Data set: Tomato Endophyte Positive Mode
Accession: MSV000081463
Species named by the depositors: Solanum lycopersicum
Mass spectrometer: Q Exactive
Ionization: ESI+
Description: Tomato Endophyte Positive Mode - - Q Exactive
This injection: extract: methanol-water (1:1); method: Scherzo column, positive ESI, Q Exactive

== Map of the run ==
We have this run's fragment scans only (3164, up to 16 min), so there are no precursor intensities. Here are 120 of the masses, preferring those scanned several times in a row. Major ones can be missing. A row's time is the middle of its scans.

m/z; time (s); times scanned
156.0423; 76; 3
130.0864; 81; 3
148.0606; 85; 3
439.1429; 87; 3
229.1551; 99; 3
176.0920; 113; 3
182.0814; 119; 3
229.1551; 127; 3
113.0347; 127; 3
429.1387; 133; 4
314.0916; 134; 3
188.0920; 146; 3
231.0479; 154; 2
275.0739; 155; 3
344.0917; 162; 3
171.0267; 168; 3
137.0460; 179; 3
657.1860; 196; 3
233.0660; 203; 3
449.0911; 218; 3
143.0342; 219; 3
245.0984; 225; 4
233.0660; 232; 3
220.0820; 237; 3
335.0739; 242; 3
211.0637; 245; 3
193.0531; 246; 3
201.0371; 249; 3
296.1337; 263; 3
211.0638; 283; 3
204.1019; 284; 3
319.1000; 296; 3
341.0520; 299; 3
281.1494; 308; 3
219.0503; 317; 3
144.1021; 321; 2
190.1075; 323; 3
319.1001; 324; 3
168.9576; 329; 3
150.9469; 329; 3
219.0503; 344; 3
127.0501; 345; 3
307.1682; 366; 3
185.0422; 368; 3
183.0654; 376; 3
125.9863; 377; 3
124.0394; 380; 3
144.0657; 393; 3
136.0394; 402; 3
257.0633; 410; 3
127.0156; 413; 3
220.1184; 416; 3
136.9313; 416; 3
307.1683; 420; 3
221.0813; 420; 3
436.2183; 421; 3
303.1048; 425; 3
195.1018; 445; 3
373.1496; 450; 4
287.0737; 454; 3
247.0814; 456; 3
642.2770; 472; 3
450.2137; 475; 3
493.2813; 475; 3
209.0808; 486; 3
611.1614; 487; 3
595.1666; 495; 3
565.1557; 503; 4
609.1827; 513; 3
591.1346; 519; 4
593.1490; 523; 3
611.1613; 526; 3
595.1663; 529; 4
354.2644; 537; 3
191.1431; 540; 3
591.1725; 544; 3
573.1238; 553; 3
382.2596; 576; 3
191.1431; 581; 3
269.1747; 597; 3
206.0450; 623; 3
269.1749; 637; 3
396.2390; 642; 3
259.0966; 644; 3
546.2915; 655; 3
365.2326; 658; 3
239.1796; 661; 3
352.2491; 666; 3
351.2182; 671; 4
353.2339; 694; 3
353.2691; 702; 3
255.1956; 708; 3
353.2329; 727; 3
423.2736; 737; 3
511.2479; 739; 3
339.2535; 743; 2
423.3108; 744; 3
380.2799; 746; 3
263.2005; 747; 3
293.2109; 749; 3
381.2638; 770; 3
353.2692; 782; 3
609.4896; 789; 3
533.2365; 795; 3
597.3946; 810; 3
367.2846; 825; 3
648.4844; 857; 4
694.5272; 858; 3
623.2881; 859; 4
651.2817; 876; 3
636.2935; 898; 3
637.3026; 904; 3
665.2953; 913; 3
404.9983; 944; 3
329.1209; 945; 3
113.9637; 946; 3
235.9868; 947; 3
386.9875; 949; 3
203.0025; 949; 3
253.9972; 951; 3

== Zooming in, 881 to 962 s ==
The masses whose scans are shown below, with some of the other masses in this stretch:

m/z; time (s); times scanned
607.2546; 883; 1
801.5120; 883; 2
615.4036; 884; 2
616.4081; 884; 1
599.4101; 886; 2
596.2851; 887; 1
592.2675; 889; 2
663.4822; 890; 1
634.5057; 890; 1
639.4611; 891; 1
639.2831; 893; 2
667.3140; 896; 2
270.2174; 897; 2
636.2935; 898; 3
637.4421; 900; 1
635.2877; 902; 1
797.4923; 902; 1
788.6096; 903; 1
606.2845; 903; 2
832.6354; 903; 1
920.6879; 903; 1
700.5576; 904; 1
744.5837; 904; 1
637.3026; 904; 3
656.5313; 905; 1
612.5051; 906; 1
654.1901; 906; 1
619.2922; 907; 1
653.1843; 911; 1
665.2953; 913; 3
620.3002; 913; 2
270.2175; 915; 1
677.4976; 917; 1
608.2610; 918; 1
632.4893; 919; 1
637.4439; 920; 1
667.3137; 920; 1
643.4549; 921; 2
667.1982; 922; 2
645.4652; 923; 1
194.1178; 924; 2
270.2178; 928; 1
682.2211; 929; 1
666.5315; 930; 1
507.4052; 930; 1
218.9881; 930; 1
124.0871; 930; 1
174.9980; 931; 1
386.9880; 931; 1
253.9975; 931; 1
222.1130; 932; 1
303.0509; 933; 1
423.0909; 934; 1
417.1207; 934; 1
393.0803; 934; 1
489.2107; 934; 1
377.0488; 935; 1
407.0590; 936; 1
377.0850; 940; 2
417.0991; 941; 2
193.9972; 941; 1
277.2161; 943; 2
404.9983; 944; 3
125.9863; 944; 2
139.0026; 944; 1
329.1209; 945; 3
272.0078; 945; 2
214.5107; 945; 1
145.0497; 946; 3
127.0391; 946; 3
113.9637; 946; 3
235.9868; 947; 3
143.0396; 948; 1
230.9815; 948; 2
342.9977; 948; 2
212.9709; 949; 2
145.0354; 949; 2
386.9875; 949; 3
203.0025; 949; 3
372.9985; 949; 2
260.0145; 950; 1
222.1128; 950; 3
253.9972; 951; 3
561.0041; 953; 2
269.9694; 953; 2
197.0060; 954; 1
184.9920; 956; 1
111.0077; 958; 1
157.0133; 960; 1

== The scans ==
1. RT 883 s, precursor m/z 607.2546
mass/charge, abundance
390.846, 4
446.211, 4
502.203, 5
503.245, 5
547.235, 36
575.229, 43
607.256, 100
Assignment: C35H35N4O6+; most likely C35H34N4O6 as [M+H]+. No structure assigned. A better scan would help confirm this.
Peaks:
  446.211 C31H28NO2+ (C4H7N3O4 lost)
  502.203 C33H28NO4+ (C2H7N3O2 lost)
  547.235 C33H31N4O4+ (C2H4O2 lost)
  575.229 C34H31N4O5+ (CH4O lost)
  607.256 C35H35N4O6+ (precursor)

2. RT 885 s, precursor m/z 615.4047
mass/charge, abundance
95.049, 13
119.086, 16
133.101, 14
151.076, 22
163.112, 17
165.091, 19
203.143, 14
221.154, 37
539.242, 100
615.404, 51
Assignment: Small ions: 163.112 C11H15O+, 133.101 C10H13+, 119.086 C9H11+, 95.049 C6H7O+.

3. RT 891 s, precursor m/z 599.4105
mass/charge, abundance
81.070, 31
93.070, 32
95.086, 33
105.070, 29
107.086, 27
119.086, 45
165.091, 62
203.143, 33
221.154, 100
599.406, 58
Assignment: Tentative formulas, best first: C40H55O4+ 0.77. If right, neutral C40H54O4, [M+H]+. If C40H55O4+: assigned product ions: 221.154 C14H21O2+, 203.143 C14H19O+, 165.091 C10H13O2+, 119.086 C9H11+, 107.086 C8H11+, 105.070 C8H9+, 95.086 C7H11+, 93.070 C7H9+, 81.070 C6H9+. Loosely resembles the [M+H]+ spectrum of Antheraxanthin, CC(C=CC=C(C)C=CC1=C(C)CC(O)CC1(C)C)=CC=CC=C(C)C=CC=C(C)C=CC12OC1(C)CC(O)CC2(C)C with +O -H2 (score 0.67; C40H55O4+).

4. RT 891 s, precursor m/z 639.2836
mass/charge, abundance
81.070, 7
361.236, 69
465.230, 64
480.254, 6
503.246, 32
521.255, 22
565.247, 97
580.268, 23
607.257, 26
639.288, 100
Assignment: Precursor loses CH4O to 607.257. Small ions: 81.070 C6H9+.

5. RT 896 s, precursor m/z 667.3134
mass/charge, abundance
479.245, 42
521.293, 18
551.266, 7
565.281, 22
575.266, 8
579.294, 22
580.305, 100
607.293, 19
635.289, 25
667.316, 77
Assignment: Tentative composition C38H43N4O7+.
Peaks:
  551.266 C33H35N4O4+ (C5H8O3 lost)
  565.281 C34H37N4O4+ (C4H6O3 lost)
  575.266 C35H35N4O4+ (C3H8O3 lost)
  607.293 C36H39N4O5+ (C2H4O2 lost)
  635.289 C37H39N4O6+ (CH4O lost)
  667.316 C38H43N4O7+ (precursor)
Structure candidates for C38H42N4O7 [M+H]+, most likely first:
  C=Cc1c2[nH]c(c1C)C=C1N=C(C(=C(O)C(=O)OC)C3=NC(=CC4=NC(=C2)C(C)=C4CC)C(C)=C3C(=O)OC)C(CCC(=O)OCC)C1C, p=9%
  CCC1=C(C)C2=NC1=CC1=NC(=C(C(=O)C(=O)OC)C3=NC(=CC4=NC(=C2)C(CC)=C4C)C(C)C3CCCC(=O)OC)C(C(=O)OC)=C1C (in silico), p=4%
  other, p=87%

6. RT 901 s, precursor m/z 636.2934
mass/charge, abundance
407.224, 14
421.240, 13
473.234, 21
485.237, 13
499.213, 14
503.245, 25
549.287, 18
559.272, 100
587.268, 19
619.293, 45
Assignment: Tentative composition C37H39N4O6+. What was isolated is the M+1 isotope of that ion.

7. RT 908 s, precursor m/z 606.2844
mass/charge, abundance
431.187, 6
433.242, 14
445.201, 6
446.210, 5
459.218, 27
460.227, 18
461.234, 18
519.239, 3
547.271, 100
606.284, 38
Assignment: Precursor loses C6H10O4 to 460.227. Tentative formulas, best first: C30H44N3O8S+ 0.09.

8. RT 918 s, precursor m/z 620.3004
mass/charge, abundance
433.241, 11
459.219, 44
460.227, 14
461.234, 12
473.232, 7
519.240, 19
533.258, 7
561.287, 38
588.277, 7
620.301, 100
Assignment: Tentative formulas, best first: C39H42NO6+ 0.34; C31H46N3O8S+ 0.10.

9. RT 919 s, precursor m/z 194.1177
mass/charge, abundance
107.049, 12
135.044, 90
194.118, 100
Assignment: Composition C11H16NO2+; not identified further.
Peaks:
  107.049 C7H7O+ (C4H9NO lost)
  135.044 C8H7O2+ (C3H9N lost)
  194.118 C11H16NO2+ (precursor)

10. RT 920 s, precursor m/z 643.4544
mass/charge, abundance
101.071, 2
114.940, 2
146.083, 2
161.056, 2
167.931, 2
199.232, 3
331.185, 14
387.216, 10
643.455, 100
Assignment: Tentative composition C37H64NaO7+. A better scan would help confirm this.

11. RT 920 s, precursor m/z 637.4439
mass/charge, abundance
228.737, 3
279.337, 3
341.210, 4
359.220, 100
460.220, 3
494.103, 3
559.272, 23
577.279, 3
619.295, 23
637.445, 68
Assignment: Tentative formulas, best first: C33H66O9P+ 0.13.

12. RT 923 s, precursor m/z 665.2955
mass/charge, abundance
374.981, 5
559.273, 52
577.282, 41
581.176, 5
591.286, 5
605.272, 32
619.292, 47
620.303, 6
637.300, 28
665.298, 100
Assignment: Precursor loses CO to 637.300, CH2O2 to 619.292. Tentative formulas, best first: C36H42N4NaO7+ 0.10.

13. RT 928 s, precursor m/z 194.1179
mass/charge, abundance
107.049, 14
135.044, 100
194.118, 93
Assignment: Composition C11H16NO2+; not identified further.
Peaks:
  107.049 C7H7O+ (C4H9NO lost)
  135.044 C8H7O2+ (C3H9N lost)
  194.118 C11H16NO2+ (precursor)

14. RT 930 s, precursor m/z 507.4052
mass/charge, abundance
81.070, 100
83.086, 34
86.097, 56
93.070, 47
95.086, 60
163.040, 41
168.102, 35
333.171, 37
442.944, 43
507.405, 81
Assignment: Small ions: 95.086 C7H11+, 93.070 C7H9+, 86.097 C5H12N+, 83.086 C6H11+, 81.070 C6H9+. Possible markers: 86.097 (leucine or isoleucine immonium).

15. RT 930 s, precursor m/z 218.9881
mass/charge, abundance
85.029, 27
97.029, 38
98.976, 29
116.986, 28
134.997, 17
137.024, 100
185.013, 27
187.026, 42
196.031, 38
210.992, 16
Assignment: Reads as inorganic or metal-containing ion. A better scan would help confirm this.

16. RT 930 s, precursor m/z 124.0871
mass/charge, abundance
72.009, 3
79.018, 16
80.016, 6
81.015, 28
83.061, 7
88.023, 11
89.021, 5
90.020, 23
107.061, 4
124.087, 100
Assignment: C6H10N3+; most likely C6H9N3 as [M+H]+. No structure assigned.

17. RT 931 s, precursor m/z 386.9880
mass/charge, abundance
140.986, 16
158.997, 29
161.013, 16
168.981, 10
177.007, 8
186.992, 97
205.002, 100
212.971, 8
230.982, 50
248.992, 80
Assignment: Reads as metal adduct ion.

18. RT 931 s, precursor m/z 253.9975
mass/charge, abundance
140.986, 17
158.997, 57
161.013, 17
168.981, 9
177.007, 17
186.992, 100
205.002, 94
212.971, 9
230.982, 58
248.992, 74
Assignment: Reads as metal adduct ion.

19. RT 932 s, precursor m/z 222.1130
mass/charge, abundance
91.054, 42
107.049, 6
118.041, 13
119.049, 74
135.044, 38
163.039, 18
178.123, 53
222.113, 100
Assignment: Composition C12H16NO3+; not identified further.
Peaks:
  91.054 C7H7+ (C5H9NO3 lost)
  107.049 C7H7O+ (C5H9NO2 lost)
  118.041 C8H6O+•
  119.049 C8H7O+ (C4H9NO2 lost)
  135.044 C8H7O2+ (C4H9NO lost)
  163.039 C9H7O3+ (C3H9N lost)
  178.123 C11H16NO+ (CO2 lost)
  222.113 C12H16NO3+ (precursor)

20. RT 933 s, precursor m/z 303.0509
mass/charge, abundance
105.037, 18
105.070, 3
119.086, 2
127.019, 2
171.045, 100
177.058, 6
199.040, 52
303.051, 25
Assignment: Tentative formulas, best first: C10H16NaO7S+ 0.16.

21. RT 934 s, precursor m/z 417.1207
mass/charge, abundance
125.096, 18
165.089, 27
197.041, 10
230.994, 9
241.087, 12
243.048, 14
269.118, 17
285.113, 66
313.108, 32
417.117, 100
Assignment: Small ions: 125.096 C8H13O+. Tentative formulas, best first: C16H26NaO9S+ 0.12.

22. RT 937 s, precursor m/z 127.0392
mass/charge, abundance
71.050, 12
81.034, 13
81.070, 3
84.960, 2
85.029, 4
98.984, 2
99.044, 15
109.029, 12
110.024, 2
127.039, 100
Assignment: Composition C6H7O3+; not identified further.
Peaks:
  71.050 C4H7O+ (C2O2 lost)
  81.034 C5H5O+ (CH2O2 lost)
  85.029 C4H5O2+ (C2H2O lost)
  99.044 C5H7O2+ (CO lost)
  109.029 C6H5O2+ (H2O lost)
  127.039 C6H7O3+ (precursor)

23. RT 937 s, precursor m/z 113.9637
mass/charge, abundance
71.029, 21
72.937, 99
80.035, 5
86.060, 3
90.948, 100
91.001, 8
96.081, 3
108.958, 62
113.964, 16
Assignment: Likely iron adduct ion: FeC2H4NO+.

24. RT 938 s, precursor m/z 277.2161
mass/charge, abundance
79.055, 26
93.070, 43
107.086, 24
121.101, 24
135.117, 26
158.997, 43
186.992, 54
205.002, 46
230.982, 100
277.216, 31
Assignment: C18H29O2+; most likely C18H28O2 as [M+H]+. No structure assigned. Some main peaks are unassigned, so the spectrum may be mixed.

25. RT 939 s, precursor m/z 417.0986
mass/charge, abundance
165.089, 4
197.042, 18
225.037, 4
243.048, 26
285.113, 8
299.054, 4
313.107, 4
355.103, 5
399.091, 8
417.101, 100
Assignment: Tentative formulas, best first: C20H16F3N4OS+ 0.86. If right, neutral C20H15F3N4OS, [M+H]+. If C20H16F3N4OS+: fragment formulas: 399.091 C20H14F3N4S+, 355.103 C18H16FN4OS+, 299.054 C15H6F3N4+, 285.113 C18H13N4+, 243.048 C12H5F2N4+, 225.037 C14H9OS+, 197.042 C13H9S+.

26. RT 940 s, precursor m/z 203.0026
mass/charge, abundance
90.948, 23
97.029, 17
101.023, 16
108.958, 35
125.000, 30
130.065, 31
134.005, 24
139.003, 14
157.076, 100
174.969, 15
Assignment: Small ions: 101.023 C4H5O3+, 97.029 C5H5O2+.

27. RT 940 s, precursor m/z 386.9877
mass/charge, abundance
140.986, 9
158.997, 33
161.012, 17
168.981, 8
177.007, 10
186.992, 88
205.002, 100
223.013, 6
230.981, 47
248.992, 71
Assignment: Reads as metal adduct ion.

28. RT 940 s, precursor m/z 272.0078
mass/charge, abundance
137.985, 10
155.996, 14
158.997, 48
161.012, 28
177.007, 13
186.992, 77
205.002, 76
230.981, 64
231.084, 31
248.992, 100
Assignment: Reads as metal adduct ion.

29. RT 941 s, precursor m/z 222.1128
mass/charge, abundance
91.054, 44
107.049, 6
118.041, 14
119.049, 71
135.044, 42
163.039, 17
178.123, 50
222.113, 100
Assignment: Composition C12H16NO3+; not identified further.
Peaks:
  91.054 C7H7+ (C5H9NO3 lost)
  107.049 C7H7O+ (C5H9NO2 lost)
  118.041 C8H6O+•
  119.049 C8H7O+ (C4H9NO2 lost)
  135.044 C8H7O2+ (C4H9NO lost)
  163.039 C9H7O3+ (C3H9N lost)
  178.123 C11H16NO+ (CO2 lost)
  222.113 C12H16NO3+ (precursor)

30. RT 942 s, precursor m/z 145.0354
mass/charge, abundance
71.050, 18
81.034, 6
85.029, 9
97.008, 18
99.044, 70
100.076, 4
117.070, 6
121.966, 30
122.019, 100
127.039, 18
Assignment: Small ions: 99.044 C5H7O2+, 85.029 C4H5O2+, 71.050 C4H7O+.

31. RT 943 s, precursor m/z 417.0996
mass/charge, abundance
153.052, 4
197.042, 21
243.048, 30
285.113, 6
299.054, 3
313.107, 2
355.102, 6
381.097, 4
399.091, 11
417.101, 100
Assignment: Best formula C20H15F3N4OS as [M+H]+; not identified further.
Peaks:
  197.042 C13H9S+
  243.048 C12H5F2N4+ (C8H11FOS lost)
  285.113 C18H13N4+ (C2H3F3OS lost)
  299.054 C15H6F3N4+ (C5H10OS lost)
  355.102 C18H16FN4OS+ (C2F2 lost)
  381.097 C20H12F3N4O+
  399.091 C20H14F3N4S+ (H2O lost)
  417.101 C20H16F3N4OS+ (precursor)

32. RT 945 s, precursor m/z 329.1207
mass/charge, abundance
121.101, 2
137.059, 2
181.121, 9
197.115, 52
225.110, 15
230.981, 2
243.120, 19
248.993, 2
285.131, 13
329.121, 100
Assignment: C13H22NaO8+; most likely C13H22O8 as [M+Na]+. No structure assigned.
Peaks:
  181.121 C9H18NaO2+ (C4H4O6 lost)
  197.115 C9H18NaO3+ (C4H4O5 lost)
  225.110 C10H18NaO4+ (C3H4O4 lost)
  243.120 C10H20NaO5+ (C3H2O3 lost)
  285.131 C12H22NaO6+ (CO2 lost)
  329.121 C13H22NaO8+ (precursor)

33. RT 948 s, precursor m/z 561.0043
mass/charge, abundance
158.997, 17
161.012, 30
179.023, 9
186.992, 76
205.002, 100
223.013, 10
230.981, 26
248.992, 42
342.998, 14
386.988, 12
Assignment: Tentative formulas, best first: C21H15NaO15P+ 0.21; C16H19O18P2+ 0.19.

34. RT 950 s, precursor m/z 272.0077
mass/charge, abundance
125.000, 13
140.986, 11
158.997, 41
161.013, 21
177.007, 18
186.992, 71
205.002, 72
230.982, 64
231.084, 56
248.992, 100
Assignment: Reads as metal adduct ion.

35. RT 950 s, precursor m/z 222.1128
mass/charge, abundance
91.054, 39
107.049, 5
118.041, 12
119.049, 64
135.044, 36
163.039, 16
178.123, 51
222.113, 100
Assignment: Composition C12H16NO3+; not identified further.
Peaks:
  91.054 C7H7+ (C5H9NO3 lost)
  107.049 C7H7O+ (C5H9NO2 lost)
  118.041 C8H6O+•
  119.049 C8H7O+ (C4H9NO2 lost)
  135.044 C8H7O2+ (C4H9NO lost)
  163.039 C9H7O3+ (C3H9N lost)
  178.123 C11H16NO+ (CO2 lost)
  222.113 C12H16NO3+ (precursor)

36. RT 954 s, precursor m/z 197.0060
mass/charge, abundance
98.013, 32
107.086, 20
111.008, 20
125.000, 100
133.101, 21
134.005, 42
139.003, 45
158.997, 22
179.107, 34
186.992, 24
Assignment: Small ions: 111.008 C5H3O3+.

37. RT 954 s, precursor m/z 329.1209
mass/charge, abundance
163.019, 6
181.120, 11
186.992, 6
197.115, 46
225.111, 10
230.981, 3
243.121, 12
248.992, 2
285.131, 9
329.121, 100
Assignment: C13H22NaO8+; most likely C13H22O8 as [M+Na]+. No structure assigned.
Peaks:
  181.120 C9H18NaO2+ (C4H4O6 lost)
  197.115 C9H18NaO3+ (C4H4O5 lost)
  225.111 C10H18NaO4+ (C3H4O4 lost)
  243.121 C10H20NaO5+ (C3H2O3 lost)
  285.131 C12H22NaO6+ (CO2 lost)
  329.121 C13H22NaO8+ (precursor)

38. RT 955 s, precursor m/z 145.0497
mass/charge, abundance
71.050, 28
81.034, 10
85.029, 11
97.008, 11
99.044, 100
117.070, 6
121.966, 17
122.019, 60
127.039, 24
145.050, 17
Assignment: Composition C6H9O4+; not identified further.
Peaks:
  71.050 C4H7O+ (C2H2O3 lost)
  81.034 C5H5O+ (CH2O2 + H2O lost)
  85.029 C4H5O2+ (C2H4O2 lost)
  99.044 C5H7O2+ (CH2O2 lost)
  127.039 C6H7O3+ (H2O lost)
  145.050 C6H9O4+ (precursor)

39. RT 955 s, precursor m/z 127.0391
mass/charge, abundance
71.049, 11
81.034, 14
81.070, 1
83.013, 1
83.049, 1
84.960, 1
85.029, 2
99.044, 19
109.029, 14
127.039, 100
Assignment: Composition C6H7O3+; not identified further.
Peaks:
  71.049 C4H7O+ (C2O2 lost)
  81.034 C5H5O+ (CH2O2 lost)
  83.013 C4H3O2+ (C2H4O lost)
  83.049 C5H7O+ (CO2 lost)
  85.029 C4H5O2+ (C2H2O lost)
  99.044 C5H7O2+ (CO lost)
  109.029 C6H5O2+ (H2O lost)
  127.039 C6H7O3+ (precursor)

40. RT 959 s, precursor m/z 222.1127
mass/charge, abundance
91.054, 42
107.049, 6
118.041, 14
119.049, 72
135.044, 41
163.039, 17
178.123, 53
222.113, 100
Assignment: Composition C12H16NO3+; not identified further.
Peaks:
  91.054 C7H7+ (C5H9NO3 lost)
  107.049 C7H7O+ (C5H9NO2 lost)
  118.041 C8H6O+•
  119.049 C8H7O+ (C4H9NO2 lost)
  135.044 C8H7O2+ (C4H9NO lost)
  163.039 C9H7O3+ (C3H9N lost)
  178.123 C11H16NO+ (CO2 lost)
  222.113 C12H16NO3+ (precursor)

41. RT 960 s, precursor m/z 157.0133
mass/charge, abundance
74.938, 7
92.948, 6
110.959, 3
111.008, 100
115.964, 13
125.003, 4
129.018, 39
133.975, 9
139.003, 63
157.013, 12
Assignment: Tentatively Aconitic acid, O=C(O)C=C(CC(=O)O)C(=O)O or a related isomer (C6H6O6, [M+H-H2O]+).
Peaks:
  111.008 C5H3O3+ (CH2O2 lost)
  129.018 C5H5O4+ (CO lost)
  157.013 C6H5O5+ (precursor)

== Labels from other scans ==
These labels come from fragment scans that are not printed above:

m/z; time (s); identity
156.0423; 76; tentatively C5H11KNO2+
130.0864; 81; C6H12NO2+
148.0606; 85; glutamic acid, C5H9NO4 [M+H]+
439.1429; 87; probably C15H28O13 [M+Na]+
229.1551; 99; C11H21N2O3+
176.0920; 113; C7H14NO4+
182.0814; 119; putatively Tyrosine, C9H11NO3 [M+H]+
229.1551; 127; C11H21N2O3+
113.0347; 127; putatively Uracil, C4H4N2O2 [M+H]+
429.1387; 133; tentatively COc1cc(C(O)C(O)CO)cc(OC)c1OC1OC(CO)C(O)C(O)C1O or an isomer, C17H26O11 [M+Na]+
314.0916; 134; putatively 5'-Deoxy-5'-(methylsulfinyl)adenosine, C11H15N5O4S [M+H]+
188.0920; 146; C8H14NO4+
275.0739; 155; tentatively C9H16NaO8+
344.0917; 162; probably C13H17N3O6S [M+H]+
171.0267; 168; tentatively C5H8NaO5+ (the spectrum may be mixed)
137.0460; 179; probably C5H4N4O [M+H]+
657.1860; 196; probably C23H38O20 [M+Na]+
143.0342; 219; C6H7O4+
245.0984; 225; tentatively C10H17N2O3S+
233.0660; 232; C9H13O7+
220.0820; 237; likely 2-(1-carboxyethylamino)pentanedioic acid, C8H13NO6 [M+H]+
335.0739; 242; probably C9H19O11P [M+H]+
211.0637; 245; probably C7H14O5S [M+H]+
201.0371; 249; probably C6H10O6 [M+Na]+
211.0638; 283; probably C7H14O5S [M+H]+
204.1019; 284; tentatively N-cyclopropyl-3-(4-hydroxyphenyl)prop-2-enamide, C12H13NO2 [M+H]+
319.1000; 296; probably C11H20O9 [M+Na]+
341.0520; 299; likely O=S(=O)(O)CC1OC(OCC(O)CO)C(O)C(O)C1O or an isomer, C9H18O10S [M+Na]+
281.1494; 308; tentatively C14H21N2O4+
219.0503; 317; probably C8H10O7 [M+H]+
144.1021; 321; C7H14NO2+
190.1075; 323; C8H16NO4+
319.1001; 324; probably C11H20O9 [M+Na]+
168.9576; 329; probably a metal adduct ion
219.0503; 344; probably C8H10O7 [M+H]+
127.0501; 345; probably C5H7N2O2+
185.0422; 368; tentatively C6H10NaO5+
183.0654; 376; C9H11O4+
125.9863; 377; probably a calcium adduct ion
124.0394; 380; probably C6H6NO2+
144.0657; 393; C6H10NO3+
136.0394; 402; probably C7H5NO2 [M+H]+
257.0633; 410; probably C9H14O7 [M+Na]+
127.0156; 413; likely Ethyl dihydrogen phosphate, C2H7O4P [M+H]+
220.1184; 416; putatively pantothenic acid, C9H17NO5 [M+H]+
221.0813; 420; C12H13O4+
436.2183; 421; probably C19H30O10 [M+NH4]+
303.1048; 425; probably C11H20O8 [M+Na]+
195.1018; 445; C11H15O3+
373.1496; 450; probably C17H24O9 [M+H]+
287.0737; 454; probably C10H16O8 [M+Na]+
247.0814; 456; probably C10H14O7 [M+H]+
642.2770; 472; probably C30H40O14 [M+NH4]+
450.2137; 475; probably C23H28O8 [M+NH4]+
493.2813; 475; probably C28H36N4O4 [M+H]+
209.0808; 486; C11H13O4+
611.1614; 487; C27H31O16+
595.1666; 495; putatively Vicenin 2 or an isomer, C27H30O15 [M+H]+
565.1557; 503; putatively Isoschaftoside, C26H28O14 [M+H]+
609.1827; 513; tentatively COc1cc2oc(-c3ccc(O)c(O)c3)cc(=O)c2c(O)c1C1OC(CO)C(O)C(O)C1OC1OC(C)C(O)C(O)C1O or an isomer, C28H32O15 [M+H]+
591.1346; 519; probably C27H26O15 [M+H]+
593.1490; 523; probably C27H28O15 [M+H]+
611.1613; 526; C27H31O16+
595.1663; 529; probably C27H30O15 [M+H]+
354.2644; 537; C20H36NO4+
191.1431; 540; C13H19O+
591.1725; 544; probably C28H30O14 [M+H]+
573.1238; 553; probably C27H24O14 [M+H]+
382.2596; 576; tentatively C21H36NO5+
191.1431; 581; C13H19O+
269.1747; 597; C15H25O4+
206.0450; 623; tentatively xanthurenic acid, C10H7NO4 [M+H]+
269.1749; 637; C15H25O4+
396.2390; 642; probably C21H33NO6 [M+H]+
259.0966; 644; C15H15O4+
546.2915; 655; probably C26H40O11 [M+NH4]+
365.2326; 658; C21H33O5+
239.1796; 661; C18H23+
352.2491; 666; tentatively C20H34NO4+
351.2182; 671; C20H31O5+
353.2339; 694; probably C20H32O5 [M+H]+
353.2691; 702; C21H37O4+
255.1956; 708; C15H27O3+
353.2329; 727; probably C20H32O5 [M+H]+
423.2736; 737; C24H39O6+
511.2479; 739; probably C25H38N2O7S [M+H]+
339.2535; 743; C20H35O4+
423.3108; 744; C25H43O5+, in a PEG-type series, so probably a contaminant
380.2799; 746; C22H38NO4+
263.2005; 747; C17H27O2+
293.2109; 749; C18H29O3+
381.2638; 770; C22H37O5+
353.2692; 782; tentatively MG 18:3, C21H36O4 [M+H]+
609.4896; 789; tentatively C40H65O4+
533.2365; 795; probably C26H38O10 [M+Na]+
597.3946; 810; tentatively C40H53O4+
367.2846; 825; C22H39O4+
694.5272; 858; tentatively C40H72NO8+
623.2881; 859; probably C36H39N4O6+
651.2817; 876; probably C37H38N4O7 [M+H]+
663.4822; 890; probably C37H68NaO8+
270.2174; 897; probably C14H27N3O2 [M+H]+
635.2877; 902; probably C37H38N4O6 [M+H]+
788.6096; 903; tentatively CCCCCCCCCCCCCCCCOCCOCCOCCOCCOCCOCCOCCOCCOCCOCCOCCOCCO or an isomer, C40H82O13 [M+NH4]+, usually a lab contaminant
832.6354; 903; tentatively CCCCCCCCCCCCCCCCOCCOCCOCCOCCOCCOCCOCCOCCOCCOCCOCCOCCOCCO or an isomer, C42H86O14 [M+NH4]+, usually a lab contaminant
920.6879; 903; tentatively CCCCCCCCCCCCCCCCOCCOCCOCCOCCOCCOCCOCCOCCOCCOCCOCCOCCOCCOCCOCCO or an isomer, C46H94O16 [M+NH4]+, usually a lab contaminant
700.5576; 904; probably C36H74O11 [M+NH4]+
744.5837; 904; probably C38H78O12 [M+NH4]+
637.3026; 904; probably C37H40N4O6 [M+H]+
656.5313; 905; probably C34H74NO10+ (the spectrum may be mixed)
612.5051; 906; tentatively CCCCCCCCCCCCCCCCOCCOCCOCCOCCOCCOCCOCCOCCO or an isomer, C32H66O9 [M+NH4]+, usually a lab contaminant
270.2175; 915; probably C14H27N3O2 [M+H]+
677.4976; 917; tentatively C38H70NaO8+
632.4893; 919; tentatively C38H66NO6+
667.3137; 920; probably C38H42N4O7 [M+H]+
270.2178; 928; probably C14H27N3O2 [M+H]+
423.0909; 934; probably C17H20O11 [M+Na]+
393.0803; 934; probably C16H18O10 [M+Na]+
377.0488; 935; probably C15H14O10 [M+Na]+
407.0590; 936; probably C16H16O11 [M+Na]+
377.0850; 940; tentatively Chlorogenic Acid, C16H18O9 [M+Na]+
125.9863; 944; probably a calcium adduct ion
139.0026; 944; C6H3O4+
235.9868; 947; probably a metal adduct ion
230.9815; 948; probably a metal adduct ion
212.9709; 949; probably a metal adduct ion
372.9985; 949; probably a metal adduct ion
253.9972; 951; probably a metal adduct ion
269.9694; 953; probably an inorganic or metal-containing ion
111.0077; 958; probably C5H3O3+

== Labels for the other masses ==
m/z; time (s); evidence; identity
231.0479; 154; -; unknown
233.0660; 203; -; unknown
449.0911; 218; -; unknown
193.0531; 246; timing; probably [M+H-H2O]+ of the molecule that gives 211.0637 (C7H14O5S)
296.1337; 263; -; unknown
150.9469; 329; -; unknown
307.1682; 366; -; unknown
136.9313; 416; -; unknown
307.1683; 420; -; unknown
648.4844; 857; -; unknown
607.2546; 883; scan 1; probably C35H34N4O6 [M+H]+
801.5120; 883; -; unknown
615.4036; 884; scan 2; unknown
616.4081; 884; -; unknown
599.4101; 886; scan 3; unknown
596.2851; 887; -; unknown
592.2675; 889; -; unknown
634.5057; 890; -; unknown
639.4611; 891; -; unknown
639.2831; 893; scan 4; unknown
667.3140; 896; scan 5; tentatively C38H43N4O7+
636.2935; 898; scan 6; perhaps an isotope peak of C37H39N4O6+
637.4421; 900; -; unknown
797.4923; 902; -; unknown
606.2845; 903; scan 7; unknown
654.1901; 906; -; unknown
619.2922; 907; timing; probably [M+H-H2O]+ of the molecule that gives 637.3026 (C37H40N4O6)
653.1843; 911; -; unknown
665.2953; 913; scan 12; unknown
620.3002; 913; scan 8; unknown
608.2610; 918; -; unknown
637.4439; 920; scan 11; unknown
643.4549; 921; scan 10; tentatively C37H64NaO7+
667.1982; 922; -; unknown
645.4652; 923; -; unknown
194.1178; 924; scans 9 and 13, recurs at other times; C11H16NO2+ (perhaps background, or a peak's tail)
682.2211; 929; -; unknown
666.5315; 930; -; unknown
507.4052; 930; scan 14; unknown
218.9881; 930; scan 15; probably an inorganic or metal-containing ion
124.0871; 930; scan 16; probably C6H9N3 [M+H]+
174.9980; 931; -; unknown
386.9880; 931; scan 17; probably a metal adduct ion
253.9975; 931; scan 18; probably a metal adduct ion
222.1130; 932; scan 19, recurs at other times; C12H16NO3+ (perhaps background, or a peak's tail)
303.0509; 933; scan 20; unknown
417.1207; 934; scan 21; unknown
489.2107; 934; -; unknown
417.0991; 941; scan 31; probably C20H15F3N4OS [M+H]+
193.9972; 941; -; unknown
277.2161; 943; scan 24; probably C18H28O2 [M+H]+ (the spectrum may be mixed)
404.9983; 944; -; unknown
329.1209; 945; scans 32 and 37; probably C13H22O8 [M+Na]+
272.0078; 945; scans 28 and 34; probably a metal adduct ion
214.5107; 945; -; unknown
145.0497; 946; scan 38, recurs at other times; C6H9O4+ (perhaps background, or a peak's tail)
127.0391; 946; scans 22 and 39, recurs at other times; C6H7O3+ (perhaps background, or a peak's tail)
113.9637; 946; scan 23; probably an iron adduct ion
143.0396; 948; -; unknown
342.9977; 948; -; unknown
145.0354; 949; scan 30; unknown
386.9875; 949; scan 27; probably a metal adduct ion
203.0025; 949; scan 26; unknown
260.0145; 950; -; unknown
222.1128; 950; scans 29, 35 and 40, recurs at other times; C12H16NO3+ (perhaps background, or a peak's tail)
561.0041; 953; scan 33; unknown
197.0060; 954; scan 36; unknown
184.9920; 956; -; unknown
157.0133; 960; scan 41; tentatively Aconitic acid or an isomer, C6H6O6 [M+H-H2O]+

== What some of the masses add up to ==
- At 245 s, 2 masses probably come from one molecule, C7H14O5S: 211.0637 [M+H]+ and 193.0531 [M+H-H2O]+.
- At 904 s, 2 masses probably come from one molecule, C37H40N4O6: 637.3026 [M+H]+ and 619.2922 [M+H-H2O]+.